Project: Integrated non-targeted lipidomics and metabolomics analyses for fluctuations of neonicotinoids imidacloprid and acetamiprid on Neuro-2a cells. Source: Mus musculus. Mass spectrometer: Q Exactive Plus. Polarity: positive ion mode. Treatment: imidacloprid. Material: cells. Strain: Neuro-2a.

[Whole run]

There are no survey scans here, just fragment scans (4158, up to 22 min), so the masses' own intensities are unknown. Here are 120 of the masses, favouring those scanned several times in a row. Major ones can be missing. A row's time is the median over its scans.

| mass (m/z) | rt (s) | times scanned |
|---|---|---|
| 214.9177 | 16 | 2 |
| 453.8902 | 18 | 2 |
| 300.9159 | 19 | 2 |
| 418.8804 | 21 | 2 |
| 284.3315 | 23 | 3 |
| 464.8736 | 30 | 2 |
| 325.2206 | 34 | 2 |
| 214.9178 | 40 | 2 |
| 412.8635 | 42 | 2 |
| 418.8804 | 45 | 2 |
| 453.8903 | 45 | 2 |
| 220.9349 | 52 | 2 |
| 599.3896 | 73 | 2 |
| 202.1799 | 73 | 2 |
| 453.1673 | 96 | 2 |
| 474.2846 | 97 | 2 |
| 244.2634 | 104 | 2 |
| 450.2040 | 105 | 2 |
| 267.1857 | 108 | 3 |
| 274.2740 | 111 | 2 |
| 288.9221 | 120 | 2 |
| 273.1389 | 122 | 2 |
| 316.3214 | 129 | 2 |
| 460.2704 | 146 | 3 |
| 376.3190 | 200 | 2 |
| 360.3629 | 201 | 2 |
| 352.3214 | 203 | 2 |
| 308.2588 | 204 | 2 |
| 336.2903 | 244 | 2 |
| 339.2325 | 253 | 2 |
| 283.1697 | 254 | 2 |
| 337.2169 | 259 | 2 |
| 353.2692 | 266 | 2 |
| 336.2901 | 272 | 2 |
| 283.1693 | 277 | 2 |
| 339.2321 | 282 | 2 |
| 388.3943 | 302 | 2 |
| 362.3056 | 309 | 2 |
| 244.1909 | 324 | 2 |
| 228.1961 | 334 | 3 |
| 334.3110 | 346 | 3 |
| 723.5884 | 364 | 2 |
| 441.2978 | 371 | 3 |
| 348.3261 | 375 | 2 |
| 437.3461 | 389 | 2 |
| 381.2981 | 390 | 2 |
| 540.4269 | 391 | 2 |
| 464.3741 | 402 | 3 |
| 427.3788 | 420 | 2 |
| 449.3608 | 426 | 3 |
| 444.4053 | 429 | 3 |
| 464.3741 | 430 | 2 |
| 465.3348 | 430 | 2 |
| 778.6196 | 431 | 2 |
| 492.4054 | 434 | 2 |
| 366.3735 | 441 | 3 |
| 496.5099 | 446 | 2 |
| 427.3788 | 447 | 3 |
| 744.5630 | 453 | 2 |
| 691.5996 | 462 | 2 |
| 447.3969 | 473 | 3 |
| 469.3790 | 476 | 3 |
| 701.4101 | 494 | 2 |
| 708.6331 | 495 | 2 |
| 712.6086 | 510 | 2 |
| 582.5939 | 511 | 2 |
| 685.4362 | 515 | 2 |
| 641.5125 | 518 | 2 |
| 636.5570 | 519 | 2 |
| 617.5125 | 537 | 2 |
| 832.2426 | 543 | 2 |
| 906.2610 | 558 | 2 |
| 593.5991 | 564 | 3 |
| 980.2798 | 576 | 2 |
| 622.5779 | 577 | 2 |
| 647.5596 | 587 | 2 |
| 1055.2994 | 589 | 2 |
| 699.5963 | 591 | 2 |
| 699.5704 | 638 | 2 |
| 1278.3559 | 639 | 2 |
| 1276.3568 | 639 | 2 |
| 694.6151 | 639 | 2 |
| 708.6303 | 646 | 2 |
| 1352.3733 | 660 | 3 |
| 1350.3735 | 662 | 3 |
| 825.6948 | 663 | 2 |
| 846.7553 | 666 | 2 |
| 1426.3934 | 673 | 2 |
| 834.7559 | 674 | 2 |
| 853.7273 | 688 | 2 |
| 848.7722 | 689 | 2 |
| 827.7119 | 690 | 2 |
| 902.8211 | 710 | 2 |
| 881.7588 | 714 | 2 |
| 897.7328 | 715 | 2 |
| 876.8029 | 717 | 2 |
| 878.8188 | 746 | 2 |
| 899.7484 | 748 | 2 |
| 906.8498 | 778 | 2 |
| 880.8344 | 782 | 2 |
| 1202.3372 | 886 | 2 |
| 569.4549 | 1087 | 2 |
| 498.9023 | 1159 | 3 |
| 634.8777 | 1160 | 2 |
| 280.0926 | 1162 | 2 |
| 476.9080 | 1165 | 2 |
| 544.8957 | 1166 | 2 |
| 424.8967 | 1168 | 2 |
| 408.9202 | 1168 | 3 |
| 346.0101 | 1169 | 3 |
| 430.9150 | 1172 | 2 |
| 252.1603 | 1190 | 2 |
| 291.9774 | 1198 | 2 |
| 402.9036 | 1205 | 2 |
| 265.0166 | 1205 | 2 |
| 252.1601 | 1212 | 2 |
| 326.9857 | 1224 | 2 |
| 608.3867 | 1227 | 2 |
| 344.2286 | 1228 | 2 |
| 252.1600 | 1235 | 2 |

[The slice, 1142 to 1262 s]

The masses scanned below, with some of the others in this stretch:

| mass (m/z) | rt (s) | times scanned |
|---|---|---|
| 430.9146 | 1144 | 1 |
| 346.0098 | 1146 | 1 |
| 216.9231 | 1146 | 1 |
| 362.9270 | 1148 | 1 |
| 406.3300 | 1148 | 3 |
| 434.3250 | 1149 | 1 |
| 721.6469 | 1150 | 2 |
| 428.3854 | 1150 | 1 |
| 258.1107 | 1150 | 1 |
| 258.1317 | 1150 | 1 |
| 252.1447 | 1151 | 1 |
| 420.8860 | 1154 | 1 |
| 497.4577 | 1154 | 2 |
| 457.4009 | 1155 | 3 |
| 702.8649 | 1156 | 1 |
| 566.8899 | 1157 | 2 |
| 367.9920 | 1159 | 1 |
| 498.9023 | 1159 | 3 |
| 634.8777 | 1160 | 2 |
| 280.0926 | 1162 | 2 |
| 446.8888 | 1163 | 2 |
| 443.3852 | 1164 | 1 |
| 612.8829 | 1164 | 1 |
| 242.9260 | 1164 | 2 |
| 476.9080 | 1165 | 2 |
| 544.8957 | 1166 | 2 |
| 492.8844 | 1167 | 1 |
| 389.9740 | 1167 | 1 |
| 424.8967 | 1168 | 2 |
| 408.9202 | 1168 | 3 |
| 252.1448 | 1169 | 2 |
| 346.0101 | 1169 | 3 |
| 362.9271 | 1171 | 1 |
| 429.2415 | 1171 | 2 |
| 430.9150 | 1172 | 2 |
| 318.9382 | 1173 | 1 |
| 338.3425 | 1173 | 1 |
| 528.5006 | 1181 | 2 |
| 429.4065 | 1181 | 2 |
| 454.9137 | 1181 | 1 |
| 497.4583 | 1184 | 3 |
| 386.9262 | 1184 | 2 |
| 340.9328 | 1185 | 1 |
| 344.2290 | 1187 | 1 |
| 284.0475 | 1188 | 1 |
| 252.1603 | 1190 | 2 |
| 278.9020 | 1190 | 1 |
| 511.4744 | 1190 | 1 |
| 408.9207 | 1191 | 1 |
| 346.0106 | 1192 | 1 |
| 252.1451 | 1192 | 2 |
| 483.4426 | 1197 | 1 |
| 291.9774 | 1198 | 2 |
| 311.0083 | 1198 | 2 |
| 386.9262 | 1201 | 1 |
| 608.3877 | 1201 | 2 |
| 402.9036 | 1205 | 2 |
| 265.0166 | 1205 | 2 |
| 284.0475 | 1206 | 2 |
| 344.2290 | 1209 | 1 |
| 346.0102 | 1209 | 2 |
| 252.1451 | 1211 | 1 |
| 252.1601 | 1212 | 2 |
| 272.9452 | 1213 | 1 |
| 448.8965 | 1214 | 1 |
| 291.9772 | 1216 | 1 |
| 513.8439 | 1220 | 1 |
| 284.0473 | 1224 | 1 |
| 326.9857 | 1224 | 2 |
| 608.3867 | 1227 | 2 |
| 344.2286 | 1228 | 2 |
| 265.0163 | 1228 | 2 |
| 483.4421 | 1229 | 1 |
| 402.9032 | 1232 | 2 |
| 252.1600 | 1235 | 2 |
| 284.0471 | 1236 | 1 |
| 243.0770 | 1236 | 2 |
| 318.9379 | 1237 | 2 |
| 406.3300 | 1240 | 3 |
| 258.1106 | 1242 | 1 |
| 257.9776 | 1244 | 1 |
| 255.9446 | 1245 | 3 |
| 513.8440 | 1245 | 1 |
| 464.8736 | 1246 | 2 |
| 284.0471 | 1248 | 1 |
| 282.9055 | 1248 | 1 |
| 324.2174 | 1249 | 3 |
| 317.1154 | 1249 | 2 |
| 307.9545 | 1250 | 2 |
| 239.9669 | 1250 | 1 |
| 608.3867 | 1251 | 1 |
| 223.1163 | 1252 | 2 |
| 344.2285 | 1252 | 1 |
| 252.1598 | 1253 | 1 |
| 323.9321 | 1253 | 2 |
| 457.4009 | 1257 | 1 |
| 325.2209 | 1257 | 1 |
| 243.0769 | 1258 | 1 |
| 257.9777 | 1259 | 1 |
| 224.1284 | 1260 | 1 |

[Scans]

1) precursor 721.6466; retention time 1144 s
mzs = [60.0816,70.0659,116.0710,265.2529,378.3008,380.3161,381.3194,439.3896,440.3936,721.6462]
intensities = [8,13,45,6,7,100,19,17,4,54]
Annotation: Ranked ion formulas (unconfirmed): C44H85N2O5+, score 0.72. If C44H85N2O5+: assigned ions: 439.3896 C26H51N2O3+, 380.3161 C23H42NO3+, 378.3008 C23H40NO3+, 265.2529 C18H33O+, 116.0710 C5H10NO2+, 70.0659 C4H8N+, 60.0816 C3H10N+. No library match.

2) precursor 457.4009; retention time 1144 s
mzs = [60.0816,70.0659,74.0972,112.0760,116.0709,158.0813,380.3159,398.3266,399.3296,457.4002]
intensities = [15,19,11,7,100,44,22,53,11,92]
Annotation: Small ions: 116.0709 C5H10NO2+, 112.0760 C6H10NO+, 74.0972 C4H12N+, 70.0659 C4H8N+, 60.0816 C3H10N+. Commonly read as 70.0659 (proline immonium), though other structures fit. Ranked ion formulas (unconfirmed): C26H53N2O4+, score 0.49. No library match.

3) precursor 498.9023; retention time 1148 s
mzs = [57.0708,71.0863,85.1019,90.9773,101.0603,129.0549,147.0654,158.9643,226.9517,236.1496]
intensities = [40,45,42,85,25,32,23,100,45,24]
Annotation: Reads as salt cluster ion. This scan alone may not settle the call.

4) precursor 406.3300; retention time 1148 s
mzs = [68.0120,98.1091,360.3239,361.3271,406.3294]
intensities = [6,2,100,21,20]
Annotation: Tentative composition C23H45NNaO3+.
Annotated peaks: m/z 406.3294 C23H45NNaO3+ (precursor); m/z 360.3239 C22H43NNaO+ loss of CH2O2; m/z 68.0120 CH3NNaO+

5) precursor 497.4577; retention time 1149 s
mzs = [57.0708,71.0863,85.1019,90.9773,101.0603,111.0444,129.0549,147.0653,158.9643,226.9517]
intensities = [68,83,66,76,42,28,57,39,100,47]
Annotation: Small ions: 129.0549 C6H9O3+, 111.0444 C6H7O2+, 101.0603 C5H9O2+, 85.1019 C6H13+, 71.0863 C5H11+, 57.0708 C4H9+. No confident formula. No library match.

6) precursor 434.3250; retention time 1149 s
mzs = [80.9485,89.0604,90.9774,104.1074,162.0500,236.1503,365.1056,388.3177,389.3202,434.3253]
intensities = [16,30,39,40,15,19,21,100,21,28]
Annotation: Small ions: 104.1074 C5H14NO+, 89.0604 C4H9O2+. Commonly read as 104.1074 (choline), 89.0604 (polyethylene glycol unit), though other structures fit. No confident formula. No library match.

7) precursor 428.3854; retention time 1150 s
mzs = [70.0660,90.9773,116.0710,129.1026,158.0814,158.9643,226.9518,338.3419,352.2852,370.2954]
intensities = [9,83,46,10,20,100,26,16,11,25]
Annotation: Small ions: 129.1026 C6H13N2O+, 116.0710 C5H10NO2+, 70.0660 C4H8N+. No confident formula. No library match.

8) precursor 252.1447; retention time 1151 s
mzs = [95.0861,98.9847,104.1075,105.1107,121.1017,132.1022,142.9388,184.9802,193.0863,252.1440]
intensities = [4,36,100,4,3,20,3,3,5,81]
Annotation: Ion C10H22NO6+, likely [M]+ of C10H22NO6; structure open. This scan alone may not settle the call.
Annotated peaks: m/z 252.1440 C10H22NO6+ (precursor); m/z 132.1022 C6H14NO2+; m/z 104.1075 C5H14NO+; m/z 95.0861 C7H11+
Ranked candidates for C10H22NO6 [M]+: C[N+](C)(C)CCOC(=O)C(O)C(O)C(O)CO (in silico), p=13%; not listed, p=87%

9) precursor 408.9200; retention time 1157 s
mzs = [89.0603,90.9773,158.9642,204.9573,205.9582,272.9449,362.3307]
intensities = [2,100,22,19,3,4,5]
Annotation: Reads as inorganic or metal-containing ion.

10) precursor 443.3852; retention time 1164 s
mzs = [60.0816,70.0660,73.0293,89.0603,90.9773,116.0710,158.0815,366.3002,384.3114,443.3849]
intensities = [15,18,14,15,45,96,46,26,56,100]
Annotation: Ranked ion formulas (unconfirmed): C25H51N2O4+, score 0.60. If right, neutral C25H50N2O4, [M+H]+. If C25H51N2O4+: fragment formulas: 384.3114 C22H42NO4+, 158.0815 C7H12NO3+, 116.0710 C5H10NO2+, 73.0293 C3H5O2+, 70.0660 C4H8N+, 60.0816 C3H10N+. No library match.

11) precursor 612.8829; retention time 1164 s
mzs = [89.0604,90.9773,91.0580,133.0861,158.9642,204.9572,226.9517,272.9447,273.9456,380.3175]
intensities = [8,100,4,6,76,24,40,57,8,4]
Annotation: Reads as inorganic or metal-containing ion.

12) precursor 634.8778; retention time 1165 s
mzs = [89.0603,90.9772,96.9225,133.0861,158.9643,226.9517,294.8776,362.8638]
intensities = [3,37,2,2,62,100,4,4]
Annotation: Reads as salt cluster ion.

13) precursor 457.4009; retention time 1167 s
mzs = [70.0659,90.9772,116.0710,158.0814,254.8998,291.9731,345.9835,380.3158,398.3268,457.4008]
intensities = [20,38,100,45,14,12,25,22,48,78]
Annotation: Small ions: 116.0710 C5H10NO2+, 70.0659 C4H8N+. Commonly read as 70.0659 (proline immonium), though other structures fit. Ranked ion formulas (unconfirmed): C26H53N2O4+, score 0.33. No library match.

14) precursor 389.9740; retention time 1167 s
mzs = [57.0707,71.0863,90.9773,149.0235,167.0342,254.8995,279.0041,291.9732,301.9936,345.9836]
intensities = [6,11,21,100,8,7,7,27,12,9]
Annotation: Small ions: 71.0863 C5H11+, 57.0707 C4H9+. No confident formula. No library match.

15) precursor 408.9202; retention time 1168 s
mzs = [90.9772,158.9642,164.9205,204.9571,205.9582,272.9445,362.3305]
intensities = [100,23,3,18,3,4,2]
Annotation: Reads as inorganic or metal-containing ion.

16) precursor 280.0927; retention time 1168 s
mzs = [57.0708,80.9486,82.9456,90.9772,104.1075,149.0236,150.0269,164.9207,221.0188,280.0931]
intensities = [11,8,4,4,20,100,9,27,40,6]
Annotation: The ion is C8H20NNaO6P+.

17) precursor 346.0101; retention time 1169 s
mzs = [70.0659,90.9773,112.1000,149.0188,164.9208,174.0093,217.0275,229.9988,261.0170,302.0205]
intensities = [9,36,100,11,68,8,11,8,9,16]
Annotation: Probably not a sample metabolite as such: iron adduct ion, FeC10H14N2O8+. This scan alone may not settle the call.

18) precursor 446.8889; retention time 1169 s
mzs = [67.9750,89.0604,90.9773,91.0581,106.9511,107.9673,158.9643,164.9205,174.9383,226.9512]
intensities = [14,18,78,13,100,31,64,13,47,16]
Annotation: Reads as inorganic or metal-containing ion.

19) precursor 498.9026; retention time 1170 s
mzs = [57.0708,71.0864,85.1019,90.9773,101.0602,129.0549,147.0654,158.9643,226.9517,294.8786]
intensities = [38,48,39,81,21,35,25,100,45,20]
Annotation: Reads as salt cluster ion. This scan alone may not settle the call.

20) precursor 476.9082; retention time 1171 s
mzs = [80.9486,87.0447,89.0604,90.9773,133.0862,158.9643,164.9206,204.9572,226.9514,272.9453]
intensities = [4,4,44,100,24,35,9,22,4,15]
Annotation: Reads as inorganic or metal-containing ion.

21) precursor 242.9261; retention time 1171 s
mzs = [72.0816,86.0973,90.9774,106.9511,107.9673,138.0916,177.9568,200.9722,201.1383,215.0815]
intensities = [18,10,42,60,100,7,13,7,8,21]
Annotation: No confident formula. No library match.

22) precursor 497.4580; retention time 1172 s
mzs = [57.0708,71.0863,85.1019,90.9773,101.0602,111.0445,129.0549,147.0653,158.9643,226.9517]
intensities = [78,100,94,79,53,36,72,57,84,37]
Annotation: Tentative composition C31H61O4+. The call may need more than this one scan.
Annotated peaks: m/z 147.0653 C6H11O4+; m/z 129.0549 C6H9O3+; m/z 111.0445 C6H7O2+; m/z 101.0602 C5H9O2+; m/z 85.1019 C6H13+; m/z 71.0863 C5H11+; m/z 57.0708 C4H9+

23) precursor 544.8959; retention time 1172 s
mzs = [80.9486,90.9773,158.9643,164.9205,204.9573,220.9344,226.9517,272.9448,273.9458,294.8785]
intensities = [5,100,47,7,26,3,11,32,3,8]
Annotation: Reads as inorganic or metal-containing ion.

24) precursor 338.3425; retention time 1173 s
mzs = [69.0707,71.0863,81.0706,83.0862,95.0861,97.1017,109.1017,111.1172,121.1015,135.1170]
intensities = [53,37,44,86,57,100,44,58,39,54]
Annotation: Ion C22H44NO+, likely [M+H]+ of C22H43NO; structure open. Class: Fatty Acyls.
Annotated peaks: m/z 135.1170 C10H15+; m/z 121.1015 C9H13+; m/z 111.1172 C8H15+; m/z 109.1017 C8H13+; m/z 97.1017 C7H13+; m/z 95.0861 C7H11+; m/z 83.0862 C6H11+; m/z 81.0706 C6H9+; m/z 71.0863 C5H11+; m/z 69.0707 C5H9+

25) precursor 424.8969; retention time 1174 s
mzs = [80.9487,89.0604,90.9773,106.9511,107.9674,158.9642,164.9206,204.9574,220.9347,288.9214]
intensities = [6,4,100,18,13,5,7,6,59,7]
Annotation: Reads as inorganic or metal-containing ion.

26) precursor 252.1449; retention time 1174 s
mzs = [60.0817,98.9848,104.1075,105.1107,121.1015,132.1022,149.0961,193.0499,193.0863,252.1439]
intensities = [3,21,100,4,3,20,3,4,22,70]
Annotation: Tentative composition C10H22NO6+. This scan alone may not settle the call.
Annotated peaks: m/z 252.1439 C10H22NO6+ (precursor); m/z 132.1022 C6H14NO2+; m/z 104.1075 C5H14NO+
Ranked candidates for C10H22NO6 [M]+: C[N+](C)(C)CCOC(=O)C(O)C(O)C(O)CO (in silico), p=13%; not listed, p=87%

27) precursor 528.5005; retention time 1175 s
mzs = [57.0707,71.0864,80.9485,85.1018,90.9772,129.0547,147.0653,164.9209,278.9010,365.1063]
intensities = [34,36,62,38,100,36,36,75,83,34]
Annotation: Small ions: 85.1018 C6H13+, 71.0864 C5H11+, 57.0707 C4H9+. No confident formula. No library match.

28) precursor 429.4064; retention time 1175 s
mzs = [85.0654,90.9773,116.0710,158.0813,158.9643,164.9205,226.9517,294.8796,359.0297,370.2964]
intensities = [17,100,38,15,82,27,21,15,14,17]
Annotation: Small ions: 116.0710 C5H10NO2+, 85.0654 C5H9O+. No confident formula. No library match.

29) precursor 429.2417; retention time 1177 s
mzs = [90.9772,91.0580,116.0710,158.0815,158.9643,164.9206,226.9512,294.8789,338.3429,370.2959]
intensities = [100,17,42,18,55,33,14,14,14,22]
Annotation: Small ions: 116.0710 C5H10NO2+. No confident formula. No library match.

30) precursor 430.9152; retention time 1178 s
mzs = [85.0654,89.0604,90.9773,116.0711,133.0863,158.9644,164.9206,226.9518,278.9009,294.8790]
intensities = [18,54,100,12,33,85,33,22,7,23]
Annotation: Small ions: 133.0863 C6H13O3+, 116.0711 C5H10NO2+, 89.0604 C4H9O2+, 85.0654 C5H9O+. Commonly read as 133.0863 (polyethylene glycol unit), 89.0604 (polyethylene glycol unit), though other structures fit. No confident formula. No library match.

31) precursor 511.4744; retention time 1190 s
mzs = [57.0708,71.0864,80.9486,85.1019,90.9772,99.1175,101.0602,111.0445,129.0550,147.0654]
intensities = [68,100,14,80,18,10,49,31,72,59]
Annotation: Tentative composition C32H63O4+. Class: Fatty Acyls. This scan alone may not settle the call.
Annotated peaks: m/z 147.0654 C6H11O4+; m/z 129.0550 C6H9O3+; m/z 111.0445 C6H7O2+; m/z 101.0602 C5H9O2+; m/z 99.1175 C7H15+; m/z 85.1019 C6H13+; m/z 71.0864 C5H11+; m/z 57.0708 C4H9+

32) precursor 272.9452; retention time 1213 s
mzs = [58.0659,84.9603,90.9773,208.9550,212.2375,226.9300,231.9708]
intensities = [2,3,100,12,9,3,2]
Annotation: Reads as inorganic or metal-containing ion.

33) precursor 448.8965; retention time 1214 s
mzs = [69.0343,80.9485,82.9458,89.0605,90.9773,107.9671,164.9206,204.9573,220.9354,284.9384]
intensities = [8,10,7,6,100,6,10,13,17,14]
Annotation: Reads as inorganic or metal-containing ion.

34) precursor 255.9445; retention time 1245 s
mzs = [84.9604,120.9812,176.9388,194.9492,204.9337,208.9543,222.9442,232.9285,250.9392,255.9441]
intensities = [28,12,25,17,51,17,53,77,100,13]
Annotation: Reads as inorganic or metal-containing ion.

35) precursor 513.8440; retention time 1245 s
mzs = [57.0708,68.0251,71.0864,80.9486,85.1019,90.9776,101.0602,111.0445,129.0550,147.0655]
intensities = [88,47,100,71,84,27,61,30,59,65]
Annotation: Small ions: 129.0550 C6H9O3+, 111.0445 C6H7O2+, 101.0602 C5H9O2+, 85.1019 C6H13+, 71.0864 C5H11+, 57.0708 C4H9+. No confident formula. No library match.

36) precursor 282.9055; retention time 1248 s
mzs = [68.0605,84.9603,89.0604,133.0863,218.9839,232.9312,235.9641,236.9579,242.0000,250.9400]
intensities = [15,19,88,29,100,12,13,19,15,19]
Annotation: No confident formula. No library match.

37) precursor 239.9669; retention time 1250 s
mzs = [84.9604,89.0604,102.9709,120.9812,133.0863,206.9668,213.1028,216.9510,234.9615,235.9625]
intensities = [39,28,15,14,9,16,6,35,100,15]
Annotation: Probably not a sample metabolite as such: calcium adduct ion, CaC3H6NO9+.

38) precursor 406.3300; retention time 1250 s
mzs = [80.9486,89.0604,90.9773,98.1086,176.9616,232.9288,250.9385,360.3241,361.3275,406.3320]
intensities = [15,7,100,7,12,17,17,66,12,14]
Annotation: The ion is C23H45NNaO3+. Another ion of the same compound would help confirm this. Some main peaks are unassigned, so the spectrum may be mixed.

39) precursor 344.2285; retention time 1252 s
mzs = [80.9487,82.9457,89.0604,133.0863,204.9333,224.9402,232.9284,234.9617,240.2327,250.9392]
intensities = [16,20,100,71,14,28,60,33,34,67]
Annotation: [M+NH4]+ of C14H30O8; best candidate, uncertain: heptaethylene glycol, OCCOCCOCCOCCOCCOCCOCCO. Some main peaks are unassigned, so the spectrum may be mixed.

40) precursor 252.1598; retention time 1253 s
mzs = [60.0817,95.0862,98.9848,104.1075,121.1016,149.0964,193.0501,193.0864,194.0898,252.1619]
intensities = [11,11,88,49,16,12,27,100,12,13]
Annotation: Tentative composition C14H22NO3+. The call may need more than this one scan.
Annotated peaks: m/z 252.1619 C14H22NO3+ (precursor); m/z 193.0864 C11H13O3+ loss of C3H9N; m/z 149.0964 C10H13O+; m/z 121.1016 C9H13+; m/z 104.1075 C5H14NO+; m/z 95.0862 C7H11+; m/z 60.0817 C3H10N+

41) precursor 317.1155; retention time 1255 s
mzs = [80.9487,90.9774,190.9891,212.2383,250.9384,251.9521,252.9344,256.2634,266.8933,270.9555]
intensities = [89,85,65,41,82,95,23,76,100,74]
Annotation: No confident formula. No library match.

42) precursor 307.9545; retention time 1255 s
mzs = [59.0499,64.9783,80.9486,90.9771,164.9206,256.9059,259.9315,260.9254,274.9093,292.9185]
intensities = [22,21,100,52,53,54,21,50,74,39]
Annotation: Reads as inorganic or metal-containing ion.

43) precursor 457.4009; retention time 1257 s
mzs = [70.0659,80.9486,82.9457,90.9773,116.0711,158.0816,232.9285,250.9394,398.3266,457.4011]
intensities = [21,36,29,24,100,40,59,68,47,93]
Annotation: Small ions: 158.0816 C7H12NO3+, 116.0711 C5H10NO2+, 70.0659 C4H8N+. Commonly read as 70.0659 (proline immonium), though other structures fit. No confident formula. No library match.

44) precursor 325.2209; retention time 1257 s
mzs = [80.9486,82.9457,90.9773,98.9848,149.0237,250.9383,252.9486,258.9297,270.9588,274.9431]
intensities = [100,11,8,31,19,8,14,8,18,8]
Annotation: Tentative composition C18H30NO4+. The selected precursor is its M+1 isotope peak.

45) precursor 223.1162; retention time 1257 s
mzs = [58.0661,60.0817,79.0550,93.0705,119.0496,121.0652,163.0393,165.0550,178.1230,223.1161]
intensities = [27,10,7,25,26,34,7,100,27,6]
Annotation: Tentative composition C12H16NO3+. The selected precursor is its M+1 isotope peak.

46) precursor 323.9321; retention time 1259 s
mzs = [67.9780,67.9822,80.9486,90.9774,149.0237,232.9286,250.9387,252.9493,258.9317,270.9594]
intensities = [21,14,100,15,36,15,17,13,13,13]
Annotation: Reads as inorganic or metal-containing ion.

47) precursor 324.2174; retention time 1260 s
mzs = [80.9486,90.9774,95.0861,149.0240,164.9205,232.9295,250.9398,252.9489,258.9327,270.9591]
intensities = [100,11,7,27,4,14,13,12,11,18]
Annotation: Tentative composition C18H30NO4+. Some main peaks are unassigned, so the spectrum may be mixed.

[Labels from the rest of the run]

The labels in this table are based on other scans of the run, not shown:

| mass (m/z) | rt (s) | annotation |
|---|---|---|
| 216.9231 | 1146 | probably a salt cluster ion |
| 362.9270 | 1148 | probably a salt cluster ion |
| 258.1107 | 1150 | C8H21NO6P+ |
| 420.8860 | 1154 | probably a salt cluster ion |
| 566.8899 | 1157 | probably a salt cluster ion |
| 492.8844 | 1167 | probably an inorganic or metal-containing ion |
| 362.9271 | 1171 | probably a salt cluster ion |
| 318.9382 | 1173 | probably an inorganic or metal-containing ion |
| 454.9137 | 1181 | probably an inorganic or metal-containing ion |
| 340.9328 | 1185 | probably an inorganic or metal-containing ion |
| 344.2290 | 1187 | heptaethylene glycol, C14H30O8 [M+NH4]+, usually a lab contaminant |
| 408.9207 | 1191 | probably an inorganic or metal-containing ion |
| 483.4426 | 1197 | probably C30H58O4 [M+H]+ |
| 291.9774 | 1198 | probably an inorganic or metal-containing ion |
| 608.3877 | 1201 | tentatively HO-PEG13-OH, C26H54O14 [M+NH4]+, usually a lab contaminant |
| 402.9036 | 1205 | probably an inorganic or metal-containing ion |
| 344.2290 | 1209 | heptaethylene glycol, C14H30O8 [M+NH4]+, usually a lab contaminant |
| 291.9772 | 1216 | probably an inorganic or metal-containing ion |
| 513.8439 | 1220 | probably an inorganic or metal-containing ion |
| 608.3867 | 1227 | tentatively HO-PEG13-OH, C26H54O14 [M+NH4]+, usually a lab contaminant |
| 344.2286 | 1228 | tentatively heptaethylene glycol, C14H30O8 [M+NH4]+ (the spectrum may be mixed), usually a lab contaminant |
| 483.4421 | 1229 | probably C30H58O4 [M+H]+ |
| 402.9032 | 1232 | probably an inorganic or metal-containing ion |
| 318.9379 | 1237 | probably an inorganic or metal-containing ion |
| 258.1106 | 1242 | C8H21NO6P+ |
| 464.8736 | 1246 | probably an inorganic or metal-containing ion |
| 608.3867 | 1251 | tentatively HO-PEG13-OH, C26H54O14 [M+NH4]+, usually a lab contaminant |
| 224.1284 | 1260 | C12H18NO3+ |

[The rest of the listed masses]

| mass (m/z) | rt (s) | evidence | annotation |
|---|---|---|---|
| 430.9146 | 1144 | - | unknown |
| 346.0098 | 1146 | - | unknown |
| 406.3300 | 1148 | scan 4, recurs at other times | tentatively C23H45NNaO3+ (perhaps background, or a peak's tail) |
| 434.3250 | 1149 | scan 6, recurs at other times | unknown (perhaps background, or a peak's tail) |
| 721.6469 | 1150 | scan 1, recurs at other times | unknown (perhaps background, or a peak's tail) |
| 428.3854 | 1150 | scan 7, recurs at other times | unknown (perhaps background, or a peak's tail) |
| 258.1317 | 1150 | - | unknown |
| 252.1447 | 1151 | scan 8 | probably C10H22NO6 [M]+ |
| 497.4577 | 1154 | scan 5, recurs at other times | unknown (perhaps background, or a peak's tail) |
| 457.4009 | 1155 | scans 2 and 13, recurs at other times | unknown (perhaps background, or a peak's tail) |
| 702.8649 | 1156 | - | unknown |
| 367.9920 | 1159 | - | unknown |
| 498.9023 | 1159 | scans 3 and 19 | probably a salt cluster ion |
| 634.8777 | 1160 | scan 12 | probably a salt cluster ion |
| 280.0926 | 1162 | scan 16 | probably C8H20NNaO6P+ |
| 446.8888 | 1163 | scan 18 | probably an inorganic or metal-containing ion |
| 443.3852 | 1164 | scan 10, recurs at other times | unknown (perhaps background, or a peak's tail) |
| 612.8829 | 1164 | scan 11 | probably an inorganic or metal-containing ion |
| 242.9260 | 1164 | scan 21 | unknown |
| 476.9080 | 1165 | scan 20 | probably an inorganic or metal-containing ion |
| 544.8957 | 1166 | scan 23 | probably an inorganic or metal-containing ion |
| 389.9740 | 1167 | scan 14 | unknown |
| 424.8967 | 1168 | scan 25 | probably an inorganic or metal-containing ion |
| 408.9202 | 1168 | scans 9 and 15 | probably an inorganic or metal-containing ion |
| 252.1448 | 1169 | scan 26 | tentatively C10H22NO6+ |
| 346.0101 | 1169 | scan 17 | probably an iron adduct ion |
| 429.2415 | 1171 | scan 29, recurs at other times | unknown (perhaps background, or a peak's tail) |
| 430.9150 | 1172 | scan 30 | unknown |
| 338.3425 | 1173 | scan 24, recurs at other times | probably C22H43NO [M+H]+ (perhaps background, or a peak's tail) |
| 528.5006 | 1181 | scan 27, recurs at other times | unknown (perhaps background, or a peak's tail) |
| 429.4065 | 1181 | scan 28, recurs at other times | unknown (perhaps background, or a peak's tail) |
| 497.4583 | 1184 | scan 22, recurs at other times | tentatively C31H61O4+ (perhaps background, or a peak's tail) |
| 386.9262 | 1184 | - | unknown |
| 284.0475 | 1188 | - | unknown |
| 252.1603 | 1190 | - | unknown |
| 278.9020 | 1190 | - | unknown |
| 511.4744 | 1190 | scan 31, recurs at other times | tentatively C32H63O4+ (perhaps background, or a peak's tail) |
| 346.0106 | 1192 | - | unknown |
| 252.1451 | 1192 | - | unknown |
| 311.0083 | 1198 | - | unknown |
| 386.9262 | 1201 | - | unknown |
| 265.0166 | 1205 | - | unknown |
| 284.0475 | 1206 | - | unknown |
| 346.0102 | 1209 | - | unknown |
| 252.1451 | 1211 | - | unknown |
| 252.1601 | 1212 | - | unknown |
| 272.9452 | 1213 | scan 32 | probably an inorganic or metal-containing ion |
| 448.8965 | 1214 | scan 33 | probably an inorganic or metal-containing ion |
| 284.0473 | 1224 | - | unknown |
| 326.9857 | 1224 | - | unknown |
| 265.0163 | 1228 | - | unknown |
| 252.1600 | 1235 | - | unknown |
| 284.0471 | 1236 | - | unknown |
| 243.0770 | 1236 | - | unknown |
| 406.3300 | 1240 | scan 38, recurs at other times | probably C23H45NNaO3+ (the spectrum may be mixed) (perhaps background, or a peak's tail) |
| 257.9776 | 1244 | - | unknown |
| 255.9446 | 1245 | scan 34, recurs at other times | probably an inorganic or metal-containing ion (perhaps background, or a peak's tail) |
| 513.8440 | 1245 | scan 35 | unknown |
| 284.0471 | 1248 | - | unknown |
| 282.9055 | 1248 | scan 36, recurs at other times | unknown (perhaps background, or a peak's tail) |
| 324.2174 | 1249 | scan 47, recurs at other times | tentatively C18H30NO4+ (the spectrum may be mixed) (perhaps background, or a peak's tail) |
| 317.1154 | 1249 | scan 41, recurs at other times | unknown (perhaps background, or a peak's tail) |
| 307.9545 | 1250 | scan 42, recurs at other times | probably an inorganic or metal-containing ion (perhaps background, or a peak's tail) |
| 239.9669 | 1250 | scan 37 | probably a calcium adduct ion |
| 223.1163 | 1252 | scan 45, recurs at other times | perhaps an isotope peak of C12H16NO3+ (perhaps background, or a peak's tail) |
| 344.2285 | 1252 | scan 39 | tentatively heptaethylene glycol, C14H30O8 [M+NH4]+ (the spectrum may be mixed), usually a lab contaminant |
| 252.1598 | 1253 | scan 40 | tentatively C14H22NO3+ |
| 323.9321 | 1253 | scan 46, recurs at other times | probably an inorganic or metal-containing ion (perhaps background, or a peak's tail) |
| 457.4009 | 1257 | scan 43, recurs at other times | unknown (perhaps background, or a peak's tail) |
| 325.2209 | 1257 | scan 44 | perhaps an isotope peak of C18H30NO4+ |
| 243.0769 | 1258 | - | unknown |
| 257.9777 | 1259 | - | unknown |